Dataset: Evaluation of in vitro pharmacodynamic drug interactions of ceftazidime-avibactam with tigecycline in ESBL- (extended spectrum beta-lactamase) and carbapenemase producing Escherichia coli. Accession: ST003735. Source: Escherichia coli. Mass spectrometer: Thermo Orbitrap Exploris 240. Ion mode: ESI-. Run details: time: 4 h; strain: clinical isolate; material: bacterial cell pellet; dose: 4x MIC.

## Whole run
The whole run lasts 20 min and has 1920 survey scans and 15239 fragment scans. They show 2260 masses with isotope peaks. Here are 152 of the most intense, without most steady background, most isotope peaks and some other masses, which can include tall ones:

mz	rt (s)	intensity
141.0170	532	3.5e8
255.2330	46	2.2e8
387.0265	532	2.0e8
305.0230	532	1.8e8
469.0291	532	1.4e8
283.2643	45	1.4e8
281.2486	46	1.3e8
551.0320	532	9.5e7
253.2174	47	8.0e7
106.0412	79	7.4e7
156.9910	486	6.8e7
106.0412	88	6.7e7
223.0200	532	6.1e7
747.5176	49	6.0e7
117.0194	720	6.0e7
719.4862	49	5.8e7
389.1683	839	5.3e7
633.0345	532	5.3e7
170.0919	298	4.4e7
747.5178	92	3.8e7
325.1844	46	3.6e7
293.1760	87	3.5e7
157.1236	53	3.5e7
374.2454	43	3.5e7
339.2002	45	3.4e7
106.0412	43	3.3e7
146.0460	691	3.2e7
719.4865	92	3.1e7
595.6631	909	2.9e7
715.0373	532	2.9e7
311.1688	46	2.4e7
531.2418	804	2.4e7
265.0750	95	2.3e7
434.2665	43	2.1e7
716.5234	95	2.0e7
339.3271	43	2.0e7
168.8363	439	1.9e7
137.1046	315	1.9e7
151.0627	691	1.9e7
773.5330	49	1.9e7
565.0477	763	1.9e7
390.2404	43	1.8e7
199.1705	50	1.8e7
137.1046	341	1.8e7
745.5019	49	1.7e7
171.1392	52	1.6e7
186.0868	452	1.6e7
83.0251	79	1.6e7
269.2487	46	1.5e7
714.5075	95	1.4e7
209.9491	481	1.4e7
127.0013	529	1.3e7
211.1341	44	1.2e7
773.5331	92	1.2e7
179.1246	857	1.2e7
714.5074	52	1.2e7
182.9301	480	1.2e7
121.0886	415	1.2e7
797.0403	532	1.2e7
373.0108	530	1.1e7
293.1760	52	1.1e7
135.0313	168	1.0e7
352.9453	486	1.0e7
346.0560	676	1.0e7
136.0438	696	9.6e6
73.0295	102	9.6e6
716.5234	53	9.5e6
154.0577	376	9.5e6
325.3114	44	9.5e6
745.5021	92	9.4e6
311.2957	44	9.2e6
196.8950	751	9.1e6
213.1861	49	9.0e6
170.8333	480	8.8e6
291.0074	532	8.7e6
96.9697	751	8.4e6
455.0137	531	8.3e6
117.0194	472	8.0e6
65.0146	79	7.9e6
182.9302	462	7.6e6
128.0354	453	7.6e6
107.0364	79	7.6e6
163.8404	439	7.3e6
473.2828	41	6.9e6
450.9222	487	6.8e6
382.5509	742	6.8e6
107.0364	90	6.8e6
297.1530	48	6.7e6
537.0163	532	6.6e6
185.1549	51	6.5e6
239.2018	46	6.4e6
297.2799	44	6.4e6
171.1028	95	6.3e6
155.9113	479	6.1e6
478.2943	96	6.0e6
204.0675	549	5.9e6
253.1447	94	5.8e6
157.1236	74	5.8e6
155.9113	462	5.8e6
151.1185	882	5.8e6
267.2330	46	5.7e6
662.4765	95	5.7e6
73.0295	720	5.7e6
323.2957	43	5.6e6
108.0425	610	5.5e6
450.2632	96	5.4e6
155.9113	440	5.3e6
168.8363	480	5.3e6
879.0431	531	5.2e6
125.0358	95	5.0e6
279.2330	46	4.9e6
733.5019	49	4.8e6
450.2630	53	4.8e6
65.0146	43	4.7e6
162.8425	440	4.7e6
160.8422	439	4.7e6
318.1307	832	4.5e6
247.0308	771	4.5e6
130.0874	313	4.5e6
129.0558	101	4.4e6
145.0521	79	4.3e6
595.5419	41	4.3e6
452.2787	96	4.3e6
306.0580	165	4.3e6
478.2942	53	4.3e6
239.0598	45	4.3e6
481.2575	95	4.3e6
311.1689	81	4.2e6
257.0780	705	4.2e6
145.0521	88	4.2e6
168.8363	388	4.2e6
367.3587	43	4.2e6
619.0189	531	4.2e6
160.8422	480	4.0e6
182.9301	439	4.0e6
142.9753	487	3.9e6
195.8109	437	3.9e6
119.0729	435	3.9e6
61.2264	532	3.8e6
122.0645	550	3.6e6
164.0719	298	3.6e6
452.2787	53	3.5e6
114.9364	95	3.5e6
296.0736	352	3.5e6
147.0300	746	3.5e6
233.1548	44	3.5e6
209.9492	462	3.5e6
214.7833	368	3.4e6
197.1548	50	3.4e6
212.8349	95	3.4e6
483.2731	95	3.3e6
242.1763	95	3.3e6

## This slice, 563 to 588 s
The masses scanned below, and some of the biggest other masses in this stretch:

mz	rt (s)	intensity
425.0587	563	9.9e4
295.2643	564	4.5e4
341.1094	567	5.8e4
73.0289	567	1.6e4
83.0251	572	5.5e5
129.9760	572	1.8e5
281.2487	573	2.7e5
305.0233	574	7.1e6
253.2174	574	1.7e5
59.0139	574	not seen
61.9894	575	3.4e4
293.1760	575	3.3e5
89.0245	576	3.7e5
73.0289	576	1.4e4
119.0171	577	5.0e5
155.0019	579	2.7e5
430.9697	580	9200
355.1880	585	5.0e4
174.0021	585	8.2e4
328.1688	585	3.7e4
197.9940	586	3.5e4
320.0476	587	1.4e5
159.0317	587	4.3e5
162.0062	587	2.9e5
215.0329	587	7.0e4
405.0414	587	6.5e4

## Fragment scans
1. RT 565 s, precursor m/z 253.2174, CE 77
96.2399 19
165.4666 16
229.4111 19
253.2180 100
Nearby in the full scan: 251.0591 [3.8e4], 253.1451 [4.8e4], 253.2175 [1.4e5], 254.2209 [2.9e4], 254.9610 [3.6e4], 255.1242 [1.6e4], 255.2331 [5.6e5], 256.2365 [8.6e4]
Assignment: Ion formula probably C16H29O2-. This scan alone may not settle the call.

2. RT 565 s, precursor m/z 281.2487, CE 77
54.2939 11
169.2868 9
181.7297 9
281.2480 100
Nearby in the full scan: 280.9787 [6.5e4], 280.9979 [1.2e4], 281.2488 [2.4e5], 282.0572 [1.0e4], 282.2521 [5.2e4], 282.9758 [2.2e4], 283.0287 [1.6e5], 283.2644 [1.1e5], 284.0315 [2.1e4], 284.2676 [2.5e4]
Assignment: Composition C18H33O2-; not identified further. This scan alone may not settle the call.

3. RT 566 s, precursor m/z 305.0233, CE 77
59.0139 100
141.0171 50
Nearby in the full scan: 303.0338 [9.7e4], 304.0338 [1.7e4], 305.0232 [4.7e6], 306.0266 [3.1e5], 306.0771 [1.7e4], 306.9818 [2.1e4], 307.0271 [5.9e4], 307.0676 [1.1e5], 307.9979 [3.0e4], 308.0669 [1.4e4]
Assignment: Reads as salt cluster ion (C8H12O8Na3-).

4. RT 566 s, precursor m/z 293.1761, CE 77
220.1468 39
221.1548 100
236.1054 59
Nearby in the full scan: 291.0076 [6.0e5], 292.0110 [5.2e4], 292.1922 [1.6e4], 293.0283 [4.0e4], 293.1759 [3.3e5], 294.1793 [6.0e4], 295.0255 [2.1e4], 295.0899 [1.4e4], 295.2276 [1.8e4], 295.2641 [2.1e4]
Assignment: C17H25O4-; most likely C17H26O4 as [M-H]-. No structure assigned.
Candidates for C17H26O4 [M-H]-, with the chance of each:
CC(C)(C)C1=CC(O)(CCC(=O)O)C=C(C(C)(C)C)C1=O 37%
CCOC(=O)C1=CC(O)(C(C)(C)C)C(=O)C(C(C)(C)C)=C1 4%
(3,5-ditert-butyl-4-hydroxyphenyl) 3-hydroxypropanoate, CC(C)(C)c1cc(OC(=O)CCO)cc(C(C)(C)C)c1O 4%
other 55%
Annotated peaks:
220.1468: C14H20O2-•
221.1548: C14H21O2-
236.1054: C13H16O4-•

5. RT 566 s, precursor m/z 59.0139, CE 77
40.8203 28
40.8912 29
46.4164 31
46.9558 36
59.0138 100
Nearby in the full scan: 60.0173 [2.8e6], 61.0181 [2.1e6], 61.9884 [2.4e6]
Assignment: Composition C2H3O2-; not identified further. This scan alone may not settle the call. Some main peaks are unassigned, so the spectrum may be mixed.

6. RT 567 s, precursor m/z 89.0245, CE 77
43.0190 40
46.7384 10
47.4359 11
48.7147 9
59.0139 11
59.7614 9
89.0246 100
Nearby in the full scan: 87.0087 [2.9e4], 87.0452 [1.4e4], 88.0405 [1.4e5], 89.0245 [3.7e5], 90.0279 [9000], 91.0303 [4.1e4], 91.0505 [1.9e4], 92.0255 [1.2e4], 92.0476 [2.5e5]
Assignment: Composition C3H5O3-; not identified further.
Annotated peaks:
43.0190: C2H3O-
59.0139: C2H3O2-
89.0246: precursor

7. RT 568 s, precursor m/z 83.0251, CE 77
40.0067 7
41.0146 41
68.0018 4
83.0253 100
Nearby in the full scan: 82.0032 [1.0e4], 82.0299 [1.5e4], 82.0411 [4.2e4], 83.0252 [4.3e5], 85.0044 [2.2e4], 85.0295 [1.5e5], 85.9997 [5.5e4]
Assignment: C3H3N2O-; most likely C3H4N2O as [M-H]-. No structure assigned.
Candidates for C3H4N2O [M-H]-, with the chance of each:
N-cyanoacetamide, CC(=O)NC#N 43%
other 57%
Annotated peaks:
68.0018: C2N2O-•
83.0253: precursor

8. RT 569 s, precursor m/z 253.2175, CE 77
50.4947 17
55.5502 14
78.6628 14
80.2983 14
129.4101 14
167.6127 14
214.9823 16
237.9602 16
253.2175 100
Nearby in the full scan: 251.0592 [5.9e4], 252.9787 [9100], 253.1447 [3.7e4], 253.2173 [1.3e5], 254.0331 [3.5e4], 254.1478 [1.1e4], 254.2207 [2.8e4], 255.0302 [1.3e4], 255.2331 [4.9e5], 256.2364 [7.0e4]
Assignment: Composition C16H29O2-; not identified further. This scan alone may not settle the call. Some main peaks are unassigned, so the spectrum may be mixed.

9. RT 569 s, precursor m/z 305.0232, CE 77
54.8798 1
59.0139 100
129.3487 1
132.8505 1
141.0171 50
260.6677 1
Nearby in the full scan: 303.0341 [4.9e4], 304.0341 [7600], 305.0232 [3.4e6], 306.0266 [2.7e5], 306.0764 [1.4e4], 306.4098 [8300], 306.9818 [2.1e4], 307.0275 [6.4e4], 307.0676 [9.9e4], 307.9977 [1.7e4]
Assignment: Reads as salt cluster ion (C8H12O8Na3-). This scan alone may not settle the call.

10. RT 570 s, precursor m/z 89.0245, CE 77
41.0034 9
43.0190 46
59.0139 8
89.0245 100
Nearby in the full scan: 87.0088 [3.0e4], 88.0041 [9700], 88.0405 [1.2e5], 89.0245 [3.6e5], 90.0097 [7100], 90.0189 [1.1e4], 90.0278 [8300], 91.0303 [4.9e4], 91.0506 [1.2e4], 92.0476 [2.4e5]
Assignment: Composition C3H5O3-; not identified further.
Annotated peaks:
41.0034: C2HO-
43.0190: C2H3O-
59.0139: C2H3O2-
89.0245: precursor

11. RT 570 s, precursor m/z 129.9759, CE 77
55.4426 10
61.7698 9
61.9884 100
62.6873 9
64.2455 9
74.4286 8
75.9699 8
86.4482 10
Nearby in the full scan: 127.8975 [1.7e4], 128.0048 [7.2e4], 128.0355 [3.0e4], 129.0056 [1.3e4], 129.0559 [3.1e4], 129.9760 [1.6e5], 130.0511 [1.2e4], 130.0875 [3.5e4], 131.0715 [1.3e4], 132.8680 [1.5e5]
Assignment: Reads as salt cluster ion (CHNO5Na-). This scan alone may not settle the call.

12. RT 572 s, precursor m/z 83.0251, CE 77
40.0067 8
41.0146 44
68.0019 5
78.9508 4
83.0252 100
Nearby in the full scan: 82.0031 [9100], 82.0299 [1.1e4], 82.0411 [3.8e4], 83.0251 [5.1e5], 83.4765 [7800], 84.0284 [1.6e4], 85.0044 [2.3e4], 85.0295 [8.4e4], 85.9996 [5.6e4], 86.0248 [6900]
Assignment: C3H3N2O-; most likely C3H4N2O as [M-H]-. No structure assigned.
Candidates for C3H4N2O [M-H]-, with the chance of each:
N-cyanoacetamide, CC(=O)NC#N 43%
other 57%
Annotated peaks:
68.0019: C2N2O-•
83.0252: precursor

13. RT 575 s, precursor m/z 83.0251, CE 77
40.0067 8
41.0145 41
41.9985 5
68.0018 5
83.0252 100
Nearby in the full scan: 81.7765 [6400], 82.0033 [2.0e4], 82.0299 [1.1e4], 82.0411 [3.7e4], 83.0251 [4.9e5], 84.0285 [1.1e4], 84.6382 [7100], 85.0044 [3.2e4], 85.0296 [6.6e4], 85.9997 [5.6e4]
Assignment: C3H3N2O-; most likely C3H4N2O as [M-H]-. No structure assigned.
Candidates for C3H4N2O [M-H]-, with the chance of each:
N-cyanoacetamide, CC(=O)NC#N 43%
other 57%
Annotated peaks:
41.9985: CNO-
68.0018: C2N2O-•
83.0252: precursor

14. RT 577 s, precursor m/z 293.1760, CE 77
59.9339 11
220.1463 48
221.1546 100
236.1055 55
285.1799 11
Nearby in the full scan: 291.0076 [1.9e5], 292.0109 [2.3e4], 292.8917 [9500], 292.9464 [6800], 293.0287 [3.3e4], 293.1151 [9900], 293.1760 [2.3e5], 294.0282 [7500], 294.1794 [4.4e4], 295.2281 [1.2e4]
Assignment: C17H25O4-; most likely C17H26O4 as [M-H]-. No structure assigned.
Candidates for C17H26O4 [M-H]-, with the chance of each:
CC(C)(C)C1=CC(O)(CCC(=O)O)C=C(C(C)(C)C)C1=O 36%
CCOC(=O)C1=CC(O)(C(C)(C)C)C(=O)C(C(C)(C)C)=C1 4%
(3,5-ditert-butyl-4-hydroxyphenyl) 3-hydroxypropanoate, CC(C)(C)c1cc(OC(=O)CCO)cc(C(C)(C)C)c1O 4%
other 56%
Annotated peaks:
220.1463: C14H20O2-•
221.1546: C14H21O2-
236.1055: C13H16O4-•

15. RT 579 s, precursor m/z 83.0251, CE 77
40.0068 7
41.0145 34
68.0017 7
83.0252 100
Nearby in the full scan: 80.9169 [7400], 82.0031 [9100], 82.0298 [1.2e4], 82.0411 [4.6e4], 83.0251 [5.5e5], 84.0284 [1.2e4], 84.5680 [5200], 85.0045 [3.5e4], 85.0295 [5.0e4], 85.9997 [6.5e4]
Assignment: C3H3N2O-; most likely C3H4N2O as [M-H]-. No structure assigned.
Candidates for C3H4N2O [M-H]-, with the chance of each:
N-cyanoacetamide, CC(=O)NC#N 43%
other 57%
Annotated peaks:
68.0017: C2N2O-•
83.0252: precursor

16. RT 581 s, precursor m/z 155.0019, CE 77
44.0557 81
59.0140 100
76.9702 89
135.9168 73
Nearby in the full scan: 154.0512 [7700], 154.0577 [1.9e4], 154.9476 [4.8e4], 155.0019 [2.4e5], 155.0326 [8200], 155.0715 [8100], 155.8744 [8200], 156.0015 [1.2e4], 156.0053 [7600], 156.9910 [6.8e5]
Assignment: Composition C3H7O5S-; not identified further.
Annotated peaks:
59.0140: C2H3O2-
76.9702: CHO2S-

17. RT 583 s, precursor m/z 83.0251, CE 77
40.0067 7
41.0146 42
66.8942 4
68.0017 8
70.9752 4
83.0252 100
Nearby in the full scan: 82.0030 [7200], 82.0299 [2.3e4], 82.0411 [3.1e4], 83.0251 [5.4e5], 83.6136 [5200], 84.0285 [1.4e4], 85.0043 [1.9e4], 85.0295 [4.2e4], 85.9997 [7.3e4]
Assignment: C3H3N2O-; most likely C3H4N2O as [M-H]-. No structure assigned.
Candidates for C3H4N2O [M-H]-, with the chance of each:
N-cyanoacetamide, CC(=O)NC#N 43%
other 57%
Annotated peaks:
68.0017: C2N2O-•
83.0252: precursor

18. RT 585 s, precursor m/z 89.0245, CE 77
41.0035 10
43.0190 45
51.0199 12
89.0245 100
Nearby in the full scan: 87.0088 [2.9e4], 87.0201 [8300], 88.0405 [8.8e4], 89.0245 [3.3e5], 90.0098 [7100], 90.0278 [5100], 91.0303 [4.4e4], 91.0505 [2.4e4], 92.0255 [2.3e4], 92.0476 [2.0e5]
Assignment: Composition C3H5O3-; not identified further.
Annotated peaks:
41.0035: C2HO-
43.0190: C2H3O-
89.0245: precursor

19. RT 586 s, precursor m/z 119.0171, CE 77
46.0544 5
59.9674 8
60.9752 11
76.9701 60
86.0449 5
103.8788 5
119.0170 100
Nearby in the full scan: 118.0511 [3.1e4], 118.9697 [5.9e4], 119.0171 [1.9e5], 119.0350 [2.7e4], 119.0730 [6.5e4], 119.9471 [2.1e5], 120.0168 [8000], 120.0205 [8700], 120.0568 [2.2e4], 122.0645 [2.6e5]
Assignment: Ion formula probably C4H7O2S-.
Annotated peaks:
60.9752: CHOS-
76.9701: CHO2S-
119.0170: precursor

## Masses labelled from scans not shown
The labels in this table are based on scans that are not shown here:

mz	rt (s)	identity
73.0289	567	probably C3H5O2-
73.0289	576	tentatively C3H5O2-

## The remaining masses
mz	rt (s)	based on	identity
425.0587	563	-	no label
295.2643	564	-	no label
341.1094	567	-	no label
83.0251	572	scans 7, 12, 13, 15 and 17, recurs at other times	probably C3H4N2O [M-H]- (perhaps background, or a peak's tail)
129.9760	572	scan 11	probably a salt cluster ion
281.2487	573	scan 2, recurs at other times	probably C18H33O2- (perhaps background, or a peak's tail)
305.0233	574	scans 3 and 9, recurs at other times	probably a salt cluster ion (perhaps background, or a peak's tail)
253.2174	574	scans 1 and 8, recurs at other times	tentatively C16H29O2- (perhaps background, or a peak's tail)
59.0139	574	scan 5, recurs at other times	probably C2H3O2- (the spectrum may be mixed) (not in the survey scan, so doubtful) (perhaps background, or a peak's tail)
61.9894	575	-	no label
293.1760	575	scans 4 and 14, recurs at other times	probably C17H26O4 [M-H]- (perhaps background, or a peak's tail)
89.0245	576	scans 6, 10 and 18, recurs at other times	C3H5O3- (perhaps background, or a peak's tail)
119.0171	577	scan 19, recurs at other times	tentatively C4H7O2S- (perhaps background, or a peak's tail)
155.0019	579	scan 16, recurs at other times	C3H7O5S- (perhaps background, or a peak's tail)
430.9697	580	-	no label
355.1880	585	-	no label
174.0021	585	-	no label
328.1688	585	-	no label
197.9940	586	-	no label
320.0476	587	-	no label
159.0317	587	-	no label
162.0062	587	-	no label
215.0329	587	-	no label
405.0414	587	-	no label